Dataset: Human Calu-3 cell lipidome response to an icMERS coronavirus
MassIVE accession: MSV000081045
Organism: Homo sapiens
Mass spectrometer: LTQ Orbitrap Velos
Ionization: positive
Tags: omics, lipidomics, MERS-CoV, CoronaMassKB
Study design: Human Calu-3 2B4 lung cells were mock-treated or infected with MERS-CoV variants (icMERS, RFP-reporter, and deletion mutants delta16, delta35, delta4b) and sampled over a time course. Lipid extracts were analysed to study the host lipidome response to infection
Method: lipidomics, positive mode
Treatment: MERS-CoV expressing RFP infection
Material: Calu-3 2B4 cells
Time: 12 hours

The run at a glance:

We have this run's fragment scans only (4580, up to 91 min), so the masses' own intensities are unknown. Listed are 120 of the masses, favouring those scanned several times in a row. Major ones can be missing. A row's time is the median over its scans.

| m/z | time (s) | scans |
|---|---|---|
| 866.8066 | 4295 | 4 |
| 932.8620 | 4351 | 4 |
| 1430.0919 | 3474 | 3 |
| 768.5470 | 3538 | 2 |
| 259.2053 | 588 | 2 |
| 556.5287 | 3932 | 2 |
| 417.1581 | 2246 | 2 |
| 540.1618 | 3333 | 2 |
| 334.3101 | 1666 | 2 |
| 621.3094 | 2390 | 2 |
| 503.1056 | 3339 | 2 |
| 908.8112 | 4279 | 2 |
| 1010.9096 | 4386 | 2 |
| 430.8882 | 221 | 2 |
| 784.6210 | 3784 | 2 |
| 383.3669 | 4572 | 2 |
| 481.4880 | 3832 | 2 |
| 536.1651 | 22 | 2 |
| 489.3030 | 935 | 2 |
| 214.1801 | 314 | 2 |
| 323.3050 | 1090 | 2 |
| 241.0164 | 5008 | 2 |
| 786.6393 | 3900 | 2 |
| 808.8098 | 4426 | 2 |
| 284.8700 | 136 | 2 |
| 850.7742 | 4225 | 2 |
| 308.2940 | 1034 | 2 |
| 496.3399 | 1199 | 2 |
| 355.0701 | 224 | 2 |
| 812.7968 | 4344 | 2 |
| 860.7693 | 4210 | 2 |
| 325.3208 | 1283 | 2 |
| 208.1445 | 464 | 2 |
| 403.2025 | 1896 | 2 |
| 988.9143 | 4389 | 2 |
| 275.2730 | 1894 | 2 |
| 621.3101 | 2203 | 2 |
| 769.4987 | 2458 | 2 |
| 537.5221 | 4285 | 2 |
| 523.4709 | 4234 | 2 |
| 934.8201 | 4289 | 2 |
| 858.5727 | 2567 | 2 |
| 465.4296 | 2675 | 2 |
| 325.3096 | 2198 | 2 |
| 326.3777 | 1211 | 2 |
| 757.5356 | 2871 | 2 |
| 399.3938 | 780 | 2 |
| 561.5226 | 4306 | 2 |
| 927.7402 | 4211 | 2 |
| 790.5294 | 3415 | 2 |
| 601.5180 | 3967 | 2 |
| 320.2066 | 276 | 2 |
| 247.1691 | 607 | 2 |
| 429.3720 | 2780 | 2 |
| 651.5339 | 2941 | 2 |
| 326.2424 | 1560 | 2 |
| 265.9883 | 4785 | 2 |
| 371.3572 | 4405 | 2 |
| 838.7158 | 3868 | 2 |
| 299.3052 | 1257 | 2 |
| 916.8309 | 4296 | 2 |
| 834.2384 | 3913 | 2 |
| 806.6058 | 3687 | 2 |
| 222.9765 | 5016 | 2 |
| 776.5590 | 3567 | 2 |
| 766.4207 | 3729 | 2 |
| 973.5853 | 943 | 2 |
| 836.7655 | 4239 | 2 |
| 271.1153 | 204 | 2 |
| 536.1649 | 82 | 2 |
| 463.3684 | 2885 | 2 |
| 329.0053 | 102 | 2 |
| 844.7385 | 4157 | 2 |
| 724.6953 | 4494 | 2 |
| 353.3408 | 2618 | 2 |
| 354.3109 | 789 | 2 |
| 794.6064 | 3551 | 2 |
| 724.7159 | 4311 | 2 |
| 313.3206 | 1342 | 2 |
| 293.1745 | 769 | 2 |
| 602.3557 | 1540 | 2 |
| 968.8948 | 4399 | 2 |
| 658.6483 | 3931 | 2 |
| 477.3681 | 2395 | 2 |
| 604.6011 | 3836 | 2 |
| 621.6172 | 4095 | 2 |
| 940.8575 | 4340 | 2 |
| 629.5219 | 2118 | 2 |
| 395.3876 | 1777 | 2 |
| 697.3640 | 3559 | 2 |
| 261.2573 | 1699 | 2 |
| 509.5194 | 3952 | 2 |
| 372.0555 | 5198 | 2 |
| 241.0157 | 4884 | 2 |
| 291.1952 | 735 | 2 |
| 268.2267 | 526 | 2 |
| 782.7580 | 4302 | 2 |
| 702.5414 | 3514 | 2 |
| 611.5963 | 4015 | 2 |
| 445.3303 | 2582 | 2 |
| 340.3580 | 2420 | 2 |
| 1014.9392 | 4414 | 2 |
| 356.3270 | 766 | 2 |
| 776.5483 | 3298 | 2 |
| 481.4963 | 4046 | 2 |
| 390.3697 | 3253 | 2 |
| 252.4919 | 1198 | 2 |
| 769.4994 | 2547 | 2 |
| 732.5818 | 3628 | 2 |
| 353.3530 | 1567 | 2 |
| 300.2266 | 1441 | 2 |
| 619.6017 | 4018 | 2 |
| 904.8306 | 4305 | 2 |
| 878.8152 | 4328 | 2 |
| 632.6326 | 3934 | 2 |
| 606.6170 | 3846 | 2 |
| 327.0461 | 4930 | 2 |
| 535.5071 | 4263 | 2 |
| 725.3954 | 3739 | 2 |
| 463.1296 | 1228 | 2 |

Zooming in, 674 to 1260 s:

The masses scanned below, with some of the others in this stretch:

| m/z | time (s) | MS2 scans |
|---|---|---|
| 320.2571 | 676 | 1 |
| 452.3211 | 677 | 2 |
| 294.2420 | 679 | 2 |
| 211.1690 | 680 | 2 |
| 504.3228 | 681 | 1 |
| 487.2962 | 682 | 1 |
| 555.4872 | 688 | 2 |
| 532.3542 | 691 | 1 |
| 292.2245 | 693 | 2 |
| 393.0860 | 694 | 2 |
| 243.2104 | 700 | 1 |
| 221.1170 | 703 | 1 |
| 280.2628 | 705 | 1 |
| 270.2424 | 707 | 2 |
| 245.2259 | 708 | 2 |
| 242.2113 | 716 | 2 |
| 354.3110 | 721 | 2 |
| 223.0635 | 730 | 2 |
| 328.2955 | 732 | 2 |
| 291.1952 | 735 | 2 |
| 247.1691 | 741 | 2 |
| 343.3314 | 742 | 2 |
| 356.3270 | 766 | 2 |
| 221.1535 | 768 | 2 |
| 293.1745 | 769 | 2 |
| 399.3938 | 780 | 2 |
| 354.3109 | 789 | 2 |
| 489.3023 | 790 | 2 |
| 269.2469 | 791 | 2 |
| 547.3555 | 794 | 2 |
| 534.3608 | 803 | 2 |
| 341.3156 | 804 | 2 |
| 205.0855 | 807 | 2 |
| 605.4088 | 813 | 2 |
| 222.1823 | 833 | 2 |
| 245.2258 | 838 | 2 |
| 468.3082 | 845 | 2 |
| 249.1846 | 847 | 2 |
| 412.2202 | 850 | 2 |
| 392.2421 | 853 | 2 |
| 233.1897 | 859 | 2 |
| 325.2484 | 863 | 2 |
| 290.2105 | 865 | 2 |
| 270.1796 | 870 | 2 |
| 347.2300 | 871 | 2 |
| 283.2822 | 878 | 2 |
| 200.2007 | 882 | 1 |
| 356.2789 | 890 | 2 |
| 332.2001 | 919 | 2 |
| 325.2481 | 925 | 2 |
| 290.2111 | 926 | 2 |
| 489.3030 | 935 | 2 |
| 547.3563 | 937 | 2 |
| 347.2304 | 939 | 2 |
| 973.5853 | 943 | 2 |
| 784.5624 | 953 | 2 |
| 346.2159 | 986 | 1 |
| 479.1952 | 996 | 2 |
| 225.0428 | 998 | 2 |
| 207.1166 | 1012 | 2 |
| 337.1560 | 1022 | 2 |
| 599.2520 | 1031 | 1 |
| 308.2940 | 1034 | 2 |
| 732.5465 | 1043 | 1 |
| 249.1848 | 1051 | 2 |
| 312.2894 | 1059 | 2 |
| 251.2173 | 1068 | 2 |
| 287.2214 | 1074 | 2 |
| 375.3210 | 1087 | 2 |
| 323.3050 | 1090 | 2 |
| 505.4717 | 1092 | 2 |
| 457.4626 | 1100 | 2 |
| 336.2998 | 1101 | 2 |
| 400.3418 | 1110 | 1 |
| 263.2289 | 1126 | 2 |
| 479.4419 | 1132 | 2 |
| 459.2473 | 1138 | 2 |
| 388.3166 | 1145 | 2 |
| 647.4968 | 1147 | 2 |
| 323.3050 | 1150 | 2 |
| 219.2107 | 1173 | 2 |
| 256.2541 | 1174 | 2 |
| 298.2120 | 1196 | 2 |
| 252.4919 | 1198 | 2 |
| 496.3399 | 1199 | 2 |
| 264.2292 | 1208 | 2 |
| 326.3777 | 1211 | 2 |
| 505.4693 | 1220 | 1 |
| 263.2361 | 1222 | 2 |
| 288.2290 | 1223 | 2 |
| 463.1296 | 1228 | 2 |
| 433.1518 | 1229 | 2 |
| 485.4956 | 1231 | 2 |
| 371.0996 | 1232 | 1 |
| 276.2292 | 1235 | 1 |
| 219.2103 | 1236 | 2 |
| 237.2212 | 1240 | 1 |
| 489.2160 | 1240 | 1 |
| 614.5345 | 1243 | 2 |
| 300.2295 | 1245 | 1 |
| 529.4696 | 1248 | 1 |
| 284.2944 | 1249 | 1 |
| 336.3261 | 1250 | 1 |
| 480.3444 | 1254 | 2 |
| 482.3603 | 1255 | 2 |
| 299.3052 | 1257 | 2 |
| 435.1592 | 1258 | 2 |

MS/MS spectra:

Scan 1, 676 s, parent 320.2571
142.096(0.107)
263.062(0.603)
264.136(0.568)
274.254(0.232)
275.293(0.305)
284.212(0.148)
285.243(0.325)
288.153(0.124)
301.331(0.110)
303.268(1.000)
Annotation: Best ion formula, uncertain: C20H34NO2+.

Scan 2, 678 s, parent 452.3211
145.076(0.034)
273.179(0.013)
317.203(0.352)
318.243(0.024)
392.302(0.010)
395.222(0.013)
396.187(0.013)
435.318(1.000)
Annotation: Ion formula C22H46NO8+; adduct and structure open. This scan alone may not settle the call. Confidence 0.97.

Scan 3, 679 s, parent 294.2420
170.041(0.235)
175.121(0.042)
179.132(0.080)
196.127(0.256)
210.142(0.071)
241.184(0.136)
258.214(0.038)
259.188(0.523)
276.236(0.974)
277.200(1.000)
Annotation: Ion formula C18H32NO2+; adduct and structure open. This scan alone may not settle the call. Much of the strong signal is not assigned to this ion.

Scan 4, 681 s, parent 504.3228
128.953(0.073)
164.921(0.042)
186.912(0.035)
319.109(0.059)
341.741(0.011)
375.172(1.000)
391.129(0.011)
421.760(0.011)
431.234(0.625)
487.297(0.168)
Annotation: Fragments: 487.297 C29H44O4P+, 431.234 C25H36O4P+, 375.172 C21H28O4P+, 319.109 C17H20O4P+. Best ion formula, uncertain: C29H47NO4P+. Confidence 0.59.
Structure candidates for C29H43O4P [M+NH4]+, most likely first: CC(C)(C)c1cc2c(c(C(C)(C)C)c1)OP(=O)(O)Oc1c(cc(C(C)(C)C)cc1C(C)(C)C)C2 (47%); other (53%)

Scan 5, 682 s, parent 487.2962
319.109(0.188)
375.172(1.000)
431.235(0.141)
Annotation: Fragments: 431.235 C25H36O4P+, 375.172 C21H28O4P+, 319.109 C17H20O4P+. Tentatively CC(C)(C)c1cc2c(c(C(C)(C)C)c1)OP(=O)(O)Oc1c(cc(C(C)(C)C)cc1C(C)(C)C)C2 (C29H43O4P, [M+H]+). Confidence 0.53. Class: Organic phosphoric acids and derivatives.
Structure candidates for C29H43O4P [M+H]+, most likely first: CC(C)(C)c1cc2c(c(C(C)(C)C)c1)OP(=O)(O)Oc1c(cc(C(C)(C)C)cc1C(C)(C)C)C2 (53%); CC(C)(C)c1ccc2c(C(C)(C)C)c1Cc1c(C(C)(C)C)ccc(c1C(C)(C)C)OP(=O)(O)O2 (4%); COP1(=O)Oc2c(cc(C(C)(C)C)cc2C(C)(C)C)-c2cc(C(C)(C)C)cc(C(C)(C)C)c2O1 (4%); CC(C)(C)c1cc2c(c(C(C)(C)C)c1)Cc1c(cc(C(C)(C)C)cc1C(C)(C)C)OP(=O)(O)O2 (4%); other (35%)

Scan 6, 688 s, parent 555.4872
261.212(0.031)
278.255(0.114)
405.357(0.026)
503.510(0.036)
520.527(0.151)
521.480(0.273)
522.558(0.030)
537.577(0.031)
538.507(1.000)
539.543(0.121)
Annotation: Best ion formula, uncertain: C36H63N2O2+. This scan alone may not settle the call. Much of the strong signal is not assigned to this ion.

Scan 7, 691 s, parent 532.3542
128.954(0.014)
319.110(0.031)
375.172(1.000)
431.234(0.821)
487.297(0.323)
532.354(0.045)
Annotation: Fragments: 487.297 C29H44O4P+, 431.234 C25H36O4P+, 375.172 C21H28O4P+. Level 4: C31H50NO4P | [M+H]+.

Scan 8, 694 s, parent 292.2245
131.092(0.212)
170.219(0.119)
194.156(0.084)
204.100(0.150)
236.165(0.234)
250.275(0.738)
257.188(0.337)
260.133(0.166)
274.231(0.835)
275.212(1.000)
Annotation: Best ion formula, uncertain: C16H31NNaO2+. This ion alone may not settle the call. Much of the strong signal is not assigned to this ion.

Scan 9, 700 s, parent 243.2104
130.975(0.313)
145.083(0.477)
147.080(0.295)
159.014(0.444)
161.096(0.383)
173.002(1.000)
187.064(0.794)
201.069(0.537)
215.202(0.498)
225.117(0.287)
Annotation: Ion formula C18H27+; adduct and structure open. This scan alone may not settle the call. Much of the strong signal is not assigned to this ion.

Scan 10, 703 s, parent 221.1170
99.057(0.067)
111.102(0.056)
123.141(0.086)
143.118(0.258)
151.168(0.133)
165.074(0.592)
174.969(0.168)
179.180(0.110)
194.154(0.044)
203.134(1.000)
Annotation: Ion formula C13H17O3+; adduct and structure open. This scan alone may not settle the call. Much of the strong signal is not assigned to this ion.

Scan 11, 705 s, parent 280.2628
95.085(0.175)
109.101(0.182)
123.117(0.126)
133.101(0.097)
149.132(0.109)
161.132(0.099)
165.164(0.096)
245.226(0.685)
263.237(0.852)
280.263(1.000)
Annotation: Probably FA 18:2 amide, C18H33NO, as [M+H]+. Confidence 0.73.

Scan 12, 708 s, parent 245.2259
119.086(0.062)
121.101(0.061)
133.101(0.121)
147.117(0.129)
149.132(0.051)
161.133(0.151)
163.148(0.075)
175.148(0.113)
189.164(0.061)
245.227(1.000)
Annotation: Peaks explained: 161.133 C12H17+, 147.117 C11H15+, 133.101 C10H13+. Ion formula C18H29+; adduct and structure open. Possibly formed in the source. Confidence 1.00.

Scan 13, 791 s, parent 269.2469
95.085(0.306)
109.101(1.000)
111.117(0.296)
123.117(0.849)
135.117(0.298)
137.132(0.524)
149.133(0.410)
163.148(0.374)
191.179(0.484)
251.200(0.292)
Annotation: Assigned product ions: 191.179 C14H23+, 137.132 C10H17+, 123.117 C9H15+, 109.101 C8H13+. Ion formula C17H33O2+; adduct and structure open. Confidence 1.00.

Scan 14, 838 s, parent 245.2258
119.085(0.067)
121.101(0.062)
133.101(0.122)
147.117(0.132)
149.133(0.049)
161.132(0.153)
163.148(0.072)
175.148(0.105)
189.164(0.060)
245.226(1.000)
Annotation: Peaks explained: 161.132 C12H17+, 147.117 C11H15+, 133.101 C10H13+. Ion formula C18H29+; adduct and structure open. Confidence 1.00.

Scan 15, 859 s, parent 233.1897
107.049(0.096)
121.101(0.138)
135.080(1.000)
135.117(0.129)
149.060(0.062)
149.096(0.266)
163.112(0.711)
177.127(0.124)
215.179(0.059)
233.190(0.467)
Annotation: Fragments: 163.112 C11H15O+, 135.080 C9H11O+. Ion formula C16H25O+; adduct and structure open. Confidence 1.00.
Structure candidates for C16H24O [M+H]+, most likely first: 6-ethoxy-1,1,4,4-tetramethyl-2,3-dihydronaphthalene, CCOc1ccc2c(c1)C(C)(C)CCC2(C)C (6%); 3-ethyl-5,5,8,8-tetramethyl-6,7-dihydronaphthalen-2-ol, CCc1cc2c(cc1O)C(C)(C)CCC2(C)C (5%); other (89%)

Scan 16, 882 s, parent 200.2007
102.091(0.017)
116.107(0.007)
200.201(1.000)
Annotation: Fragments: 116.107 C6H14NO+, 102.091 C5H12NO+. C12H26NO+; most likely C12H25NO as [M+H]+. No structure assigned. Confidence 0.97.
Structure candidates for C12H25NO [M+H]+, most likely first: Dodecanamide, CCCCCCCCCCCC(N)=O (22%); N,N-Dimethyldecanamide, CCCCCCCCCC(=O)N(C)C (8%); other (70%)

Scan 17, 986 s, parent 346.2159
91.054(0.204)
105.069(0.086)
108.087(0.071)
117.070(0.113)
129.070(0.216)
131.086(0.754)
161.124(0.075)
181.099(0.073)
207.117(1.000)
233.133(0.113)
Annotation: Assigned product ions: 233.133 C18H17+, 207.117 C16H15+, 131.086 C10H11+, 129.070 C10H9+, 117.070 C9H9+, 91.054 C7H7+. Best ion formula, uncertain: C24H28NO+. Confidence 0.82.

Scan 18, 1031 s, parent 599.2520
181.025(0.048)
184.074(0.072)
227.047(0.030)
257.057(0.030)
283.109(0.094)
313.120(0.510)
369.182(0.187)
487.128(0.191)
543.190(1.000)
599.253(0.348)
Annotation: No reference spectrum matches. Formula candidates: C29H45O9P2+ 0.10. Neutral losses: C4H8 to 543.190.

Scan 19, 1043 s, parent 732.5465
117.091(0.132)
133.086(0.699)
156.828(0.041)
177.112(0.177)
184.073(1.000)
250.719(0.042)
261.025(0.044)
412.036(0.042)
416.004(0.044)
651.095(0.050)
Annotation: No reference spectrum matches. No formula scored well. By mass alone: 133.086 C6H13O3+, 117.091 C6H13O2+. Possible markers: 133.086 (polyethylene glycol unit).

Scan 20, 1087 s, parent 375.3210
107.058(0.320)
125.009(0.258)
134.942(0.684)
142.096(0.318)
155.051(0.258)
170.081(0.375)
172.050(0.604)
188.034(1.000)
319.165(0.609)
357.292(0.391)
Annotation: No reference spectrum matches. No formula scored well. By mass alone: 172.050 C9H6N3O+.

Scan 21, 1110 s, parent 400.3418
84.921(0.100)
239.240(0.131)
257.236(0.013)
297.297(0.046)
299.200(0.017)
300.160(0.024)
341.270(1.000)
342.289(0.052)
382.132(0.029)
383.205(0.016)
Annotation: Ion formula C23H46NO4+; adduct and structure open. Confidence 0.94.

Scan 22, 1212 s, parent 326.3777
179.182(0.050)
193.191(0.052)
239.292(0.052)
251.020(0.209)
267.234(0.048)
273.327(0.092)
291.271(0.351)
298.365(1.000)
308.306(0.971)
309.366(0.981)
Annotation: Best ion formula, uncertain: C22H48N+. Much of the strong signal is not assigned to this ion.

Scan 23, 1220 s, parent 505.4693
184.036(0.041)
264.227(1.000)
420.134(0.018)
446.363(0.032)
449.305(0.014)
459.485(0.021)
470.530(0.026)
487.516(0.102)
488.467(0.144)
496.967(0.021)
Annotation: Best ion formula, uncertain: C30H62N2NaO2+. This ion alone may not settle the call. Much of the strong signal is not assigned to this ion.

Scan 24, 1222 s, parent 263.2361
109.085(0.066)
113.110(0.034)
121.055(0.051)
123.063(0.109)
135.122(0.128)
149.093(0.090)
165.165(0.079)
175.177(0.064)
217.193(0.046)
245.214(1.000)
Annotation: Ion formula C18H31O+; adduct and structure open. This scan alone may not settle the call. Much of the strong signal is not assigned to this ion.

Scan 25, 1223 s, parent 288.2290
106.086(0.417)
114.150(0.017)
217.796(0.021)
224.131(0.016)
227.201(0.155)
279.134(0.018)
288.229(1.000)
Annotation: Ion formula C17H31NNaO+; adduct and structure open. This ion alone may not settle the call.

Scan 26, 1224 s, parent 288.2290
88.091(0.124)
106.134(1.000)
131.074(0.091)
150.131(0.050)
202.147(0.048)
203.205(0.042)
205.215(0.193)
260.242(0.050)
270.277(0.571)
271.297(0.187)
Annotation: Best ion formula, uncertain: C17H31NNaO+. This ion alone may not settle the call. Much of the strong signal is not assigned to this ion.

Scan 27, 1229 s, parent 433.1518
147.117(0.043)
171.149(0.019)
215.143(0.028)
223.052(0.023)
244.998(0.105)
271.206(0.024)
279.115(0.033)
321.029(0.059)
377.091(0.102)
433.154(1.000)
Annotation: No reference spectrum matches. No formula scored well. By mass alone: 171.149 C9H19N2O+, 147.117 C11H15+.

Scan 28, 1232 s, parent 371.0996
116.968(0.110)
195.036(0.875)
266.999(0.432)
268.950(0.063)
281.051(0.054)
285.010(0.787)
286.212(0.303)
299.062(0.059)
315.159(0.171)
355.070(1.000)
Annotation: Likely siloxane background ion. Confidence 0.95.

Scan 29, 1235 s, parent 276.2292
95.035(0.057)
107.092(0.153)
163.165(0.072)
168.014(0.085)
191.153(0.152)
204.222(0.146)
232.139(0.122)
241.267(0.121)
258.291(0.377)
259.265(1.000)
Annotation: Ion formula C16H31NNaO+; adduct and structure open. This ion alone may not settle the call. Much of the strong signal is not assigned to this ion.

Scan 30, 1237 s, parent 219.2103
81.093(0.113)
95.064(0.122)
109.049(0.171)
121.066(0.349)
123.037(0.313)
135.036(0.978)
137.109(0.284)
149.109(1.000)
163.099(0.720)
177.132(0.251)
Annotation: Ion formula C16H27+; adduct and structure open. This scan alone may not settle the call. Much of the strong signal is not assigned to this ion.

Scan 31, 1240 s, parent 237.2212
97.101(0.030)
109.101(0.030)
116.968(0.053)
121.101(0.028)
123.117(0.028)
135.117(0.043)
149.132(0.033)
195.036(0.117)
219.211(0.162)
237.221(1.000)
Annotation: Ion formula C16H29O+; adduct and structure open. Confidence 0.99.

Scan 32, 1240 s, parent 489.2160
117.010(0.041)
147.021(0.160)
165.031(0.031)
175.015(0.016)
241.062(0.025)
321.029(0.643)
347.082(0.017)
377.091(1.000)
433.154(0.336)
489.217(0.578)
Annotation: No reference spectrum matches. Formula candidates: C23H39O7P2+ 0.37; C28H35NaO4P+ 0.09. Neutral losses: C4H8 to 433.154.

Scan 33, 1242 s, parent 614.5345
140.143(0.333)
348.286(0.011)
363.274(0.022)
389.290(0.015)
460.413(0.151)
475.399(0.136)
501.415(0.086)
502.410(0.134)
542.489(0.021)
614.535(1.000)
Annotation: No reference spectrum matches. Formula candidates: C36H72NO6+ 0.90. Assuming C36H72NO6+: assigned product ions: 502.410 C28H56NO6+, 501.415 C29H57O6+, 475.399 C27H55O6+, 363.274 C19H39O6+.

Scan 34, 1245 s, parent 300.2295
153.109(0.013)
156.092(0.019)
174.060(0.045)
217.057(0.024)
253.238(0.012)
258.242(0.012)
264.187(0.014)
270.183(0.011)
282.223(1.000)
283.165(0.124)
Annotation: Ion formula C18H31NNaO+; adduct and structure open. This ion alone may not settle the call.

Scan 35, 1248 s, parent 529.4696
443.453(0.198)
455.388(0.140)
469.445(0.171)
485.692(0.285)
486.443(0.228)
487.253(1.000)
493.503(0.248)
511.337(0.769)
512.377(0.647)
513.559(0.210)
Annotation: Best ion formula, uncertain: C32H62N2NaO2+. This ion alone may not settle the call. Much of the strong signal is not assigned to this ion.

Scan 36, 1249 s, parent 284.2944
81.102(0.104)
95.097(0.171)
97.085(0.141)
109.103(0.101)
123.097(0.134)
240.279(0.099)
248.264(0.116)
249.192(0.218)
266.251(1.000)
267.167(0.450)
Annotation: Best ion formula, uncertain: C18H38NO+. Much of the strong signal is not assigned to this ion.

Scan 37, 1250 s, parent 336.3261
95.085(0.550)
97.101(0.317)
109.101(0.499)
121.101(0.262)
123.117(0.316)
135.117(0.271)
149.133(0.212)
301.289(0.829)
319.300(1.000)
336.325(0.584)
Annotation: Assigned ions: 319.300 C22H39O+, 301.289 C22H37+. A weak lead: FA 22:2 amide, C22H41NO, [M+H]+. Confidence 0.80.

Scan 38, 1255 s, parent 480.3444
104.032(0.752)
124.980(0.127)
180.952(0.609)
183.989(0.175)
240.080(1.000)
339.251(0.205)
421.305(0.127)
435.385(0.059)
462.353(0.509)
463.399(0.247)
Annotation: Best ion formula, uncertain: C24H51NO6P+. This scan alone may not settle the call.

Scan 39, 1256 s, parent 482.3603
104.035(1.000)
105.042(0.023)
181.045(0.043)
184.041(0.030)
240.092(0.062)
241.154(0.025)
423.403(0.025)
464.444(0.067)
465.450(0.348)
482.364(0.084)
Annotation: Probably LPC O-16:0, C24H52NO6P, as [M+H]+. This scan alone may not settle the call. Confidence 0.78.

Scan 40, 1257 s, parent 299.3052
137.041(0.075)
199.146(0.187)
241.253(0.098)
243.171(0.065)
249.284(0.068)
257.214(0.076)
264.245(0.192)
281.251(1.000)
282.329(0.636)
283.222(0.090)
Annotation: Best ion formula, uncertain: C18H39N2O+. This scan alone may not settle the call. Much of the strong signal is not assigned to this ion.

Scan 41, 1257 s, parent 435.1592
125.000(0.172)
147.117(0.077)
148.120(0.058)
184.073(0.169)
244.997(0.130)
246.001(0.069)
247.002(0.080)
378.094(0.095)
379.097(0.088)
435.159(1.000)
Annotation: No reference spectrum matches. No formula scored well. Neutral losses: C4H8 to 379.097. By mass alone: 147.117 C11H15+.

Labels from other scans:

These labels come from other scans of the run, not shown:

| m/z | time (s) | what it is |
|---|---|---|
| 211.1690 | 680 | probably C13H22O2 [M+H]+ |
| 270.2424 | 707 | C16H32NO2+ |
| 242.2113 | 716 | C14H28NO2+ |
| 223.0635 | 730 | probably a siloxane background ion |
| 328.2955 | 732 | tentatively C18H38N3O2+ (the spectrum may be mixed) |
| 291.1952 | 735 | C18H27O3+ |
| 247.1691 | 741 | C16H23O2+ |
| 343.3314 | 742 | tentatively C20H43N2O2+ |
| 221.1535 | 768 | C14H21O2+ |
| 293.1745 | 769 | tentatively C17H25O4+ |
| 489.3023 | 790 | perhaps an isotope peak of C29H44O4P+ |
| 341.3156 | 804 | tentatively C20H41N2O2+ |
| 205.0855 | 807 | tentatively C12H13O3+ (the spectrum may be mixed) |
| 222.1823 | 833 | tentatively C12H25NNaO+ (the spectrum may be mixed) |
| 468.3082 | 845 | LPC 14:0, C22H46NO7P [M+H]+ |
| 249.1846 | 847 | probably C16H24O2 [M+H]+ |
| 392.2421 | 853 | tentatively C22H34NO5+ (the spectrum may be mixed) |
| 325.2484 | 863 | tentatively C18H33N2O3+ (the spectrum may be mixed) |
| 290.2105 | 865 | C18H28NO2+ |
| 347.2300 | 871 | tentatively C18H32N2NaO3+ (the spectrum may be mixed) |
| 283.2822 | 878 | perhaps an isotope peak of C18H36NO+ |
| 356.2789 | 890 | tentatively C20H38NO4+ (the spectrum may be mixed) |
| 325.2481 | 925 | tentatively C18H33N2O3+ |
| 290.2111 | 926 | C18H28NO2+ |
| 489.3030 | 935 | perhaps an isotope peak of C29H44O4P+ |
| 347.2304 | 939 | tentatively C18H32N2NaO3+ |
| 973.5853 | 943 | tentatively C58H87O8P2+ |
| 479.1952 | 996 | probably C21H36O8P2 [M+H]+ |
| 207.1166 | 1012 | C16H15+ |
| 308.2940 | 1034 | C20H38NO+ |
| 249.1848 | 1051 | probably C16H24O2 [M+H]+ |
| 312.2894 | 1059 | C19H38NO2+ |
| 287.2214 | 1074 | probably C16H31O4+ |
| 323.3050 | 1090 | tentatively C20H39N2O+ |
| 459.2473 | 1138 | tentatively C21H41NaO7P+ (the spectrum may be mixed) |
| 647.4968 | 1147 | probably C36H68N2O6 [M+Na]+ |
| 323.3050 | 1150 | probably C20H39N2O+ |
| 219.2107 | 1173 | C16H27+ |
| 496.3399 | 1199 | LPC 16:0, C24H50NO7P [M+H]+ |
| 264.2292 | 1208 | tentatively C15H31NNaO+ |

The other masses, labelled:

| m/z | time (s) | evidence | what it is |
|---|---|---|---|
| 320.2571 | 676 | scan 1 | tentatively C20H34NO2+ |
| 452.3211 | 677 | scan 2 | probably C22H46NO8+ |
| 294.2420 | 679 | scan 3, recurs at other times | probably C18H32NO2+ (the spectrum may be mixed) (perhaps background, or a peak's tail) |
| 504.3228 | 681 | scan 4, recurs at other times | tentatively C29H47NO4P+ (perhaps background, or a peak's tail) |
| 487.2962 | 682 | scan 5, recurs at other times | tentatively CC(C)(C)c1cc2c(c(C(C)(C)C)c1)OP(=O)(O)Oc1c(cc(C(C)(C)C)cc1C(C)(C)C)C2, C29H43O4P [M+H]+, usually a lab contaminant (perhaps background, or a peak's tail) |
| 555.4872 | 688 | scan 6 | tentatively C36H63N2O2+ (the spectrum may be mixed) |
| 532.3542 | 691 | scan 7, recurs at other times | probably C31H50NO4P [M+H]+ (perhaps background, or a peak's tail) |
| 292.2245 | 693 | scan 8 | tentatively C16H31NNaO2+ (the spectrum may be mixed) |
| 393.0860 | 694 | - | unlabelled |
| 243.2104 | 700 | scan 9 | probably C18H27+ (the spectrum may be mixed) |
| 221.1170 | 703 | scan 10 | probably C13H17O3+ (the spectrum may be mixed) |
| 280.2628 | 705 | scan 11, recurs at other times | likely FA 18:2 amide, C18H33NO [M+H]+ (perhaps background, or a peak's tail) |
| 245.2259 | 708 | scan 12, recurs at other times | C18H29+ (perhaps background, or a peak's tail) |
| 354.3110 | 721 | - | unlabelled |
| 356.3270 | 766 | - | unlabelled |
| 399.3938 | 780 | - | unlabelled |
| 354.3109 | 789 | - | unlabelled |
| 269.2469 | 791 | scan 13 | C17H33O2+ |
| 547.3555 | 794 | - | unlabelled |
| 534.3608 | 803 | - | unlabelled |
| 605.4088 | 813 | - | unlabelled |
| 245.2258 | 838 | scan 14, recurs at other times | C18H29+ (perhaps background, or a peak's tail) |
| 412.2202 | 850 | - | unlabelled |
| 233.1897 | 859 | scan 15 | C16H25O+ |
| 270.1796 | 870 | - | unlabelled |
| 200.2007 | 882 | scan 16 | probably C12H25NO [M+H]+ |
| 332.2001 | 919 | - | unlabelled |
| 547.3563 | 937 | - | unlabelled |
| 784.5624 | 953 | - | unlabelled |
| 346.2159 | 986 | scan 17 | tentatively C24H28NO+ |
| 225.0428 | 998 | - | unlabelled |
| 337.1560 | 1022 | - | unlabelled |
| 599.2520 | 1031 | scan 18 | unlabelled |
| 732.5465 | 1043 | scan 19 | unlabelled |
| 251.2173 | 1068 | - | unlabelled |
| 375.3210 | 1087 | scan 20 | unlabelled |
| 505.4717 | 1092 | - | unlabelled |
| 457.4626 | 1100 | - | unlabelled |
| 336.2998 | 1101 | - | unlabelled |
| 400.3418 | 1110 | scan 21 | C23H46NO4+ |
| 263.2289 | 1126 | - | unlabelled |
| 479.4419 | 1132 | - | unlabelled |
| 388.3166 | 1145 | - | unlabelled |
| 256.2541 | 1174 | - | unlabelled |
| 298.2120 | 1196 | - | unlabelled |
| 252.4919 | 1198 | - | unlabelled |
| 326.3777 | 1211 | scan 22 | tentatively C22H48N+ (the spectrum may be mixed) |
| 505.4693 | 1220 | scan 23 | tentatively C30H62N2NaO2+ (the spectrum may be mixed) |
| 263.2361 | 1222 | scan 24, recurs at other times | probably C18H31O+ (the spectrum may be mixed) (perhaps background, or a peak's tail) |
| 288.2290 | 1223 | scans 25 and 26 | probably C17H31NNaO+ |
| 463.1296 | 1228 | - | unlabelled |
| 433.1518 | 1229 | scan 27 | unlabelled |
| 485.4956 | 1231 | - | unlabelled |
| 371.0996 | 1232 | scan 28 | probably a siloxane background ion |
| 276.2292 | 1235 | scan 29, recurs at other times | probably C16H31NNaO+ (the spectrum may be mixed) (perhaps background, or a peak's tail) |
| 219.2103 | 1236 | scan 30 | probably C16H27+ (the spectrum may be mixed) |
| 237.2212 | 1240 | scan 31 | C16H29O+ |
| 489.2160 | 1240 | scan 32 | unlabelled |
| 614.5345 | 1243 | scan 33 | unlabelled |
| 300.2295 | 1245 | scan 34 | probably C18H31NNaO+ |
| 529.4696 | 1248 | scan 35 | tentatively C32H62N2NaO2+ (the spectrum may be mixed) |
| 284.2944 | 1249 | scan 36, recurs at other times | tentatively C18H38NO+ (the spectrum may be mixed) (perhaps background, or a peak's tail) |
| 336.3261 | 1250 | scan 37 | tentatively FA 22:2 amide, C22H41NO [M+H]+, usually a lab contaminant |
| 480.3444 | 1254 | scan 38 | tentatively C24H51NO6P+ |
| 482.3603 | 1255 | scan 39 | likely LPC O-16:0, C24H52NO6P [M+H]+ |
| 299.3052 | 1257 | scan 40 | tentatively C18H39N2O+ (the spectrum may be mixed) |
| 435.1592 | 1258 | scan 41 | unlabelled |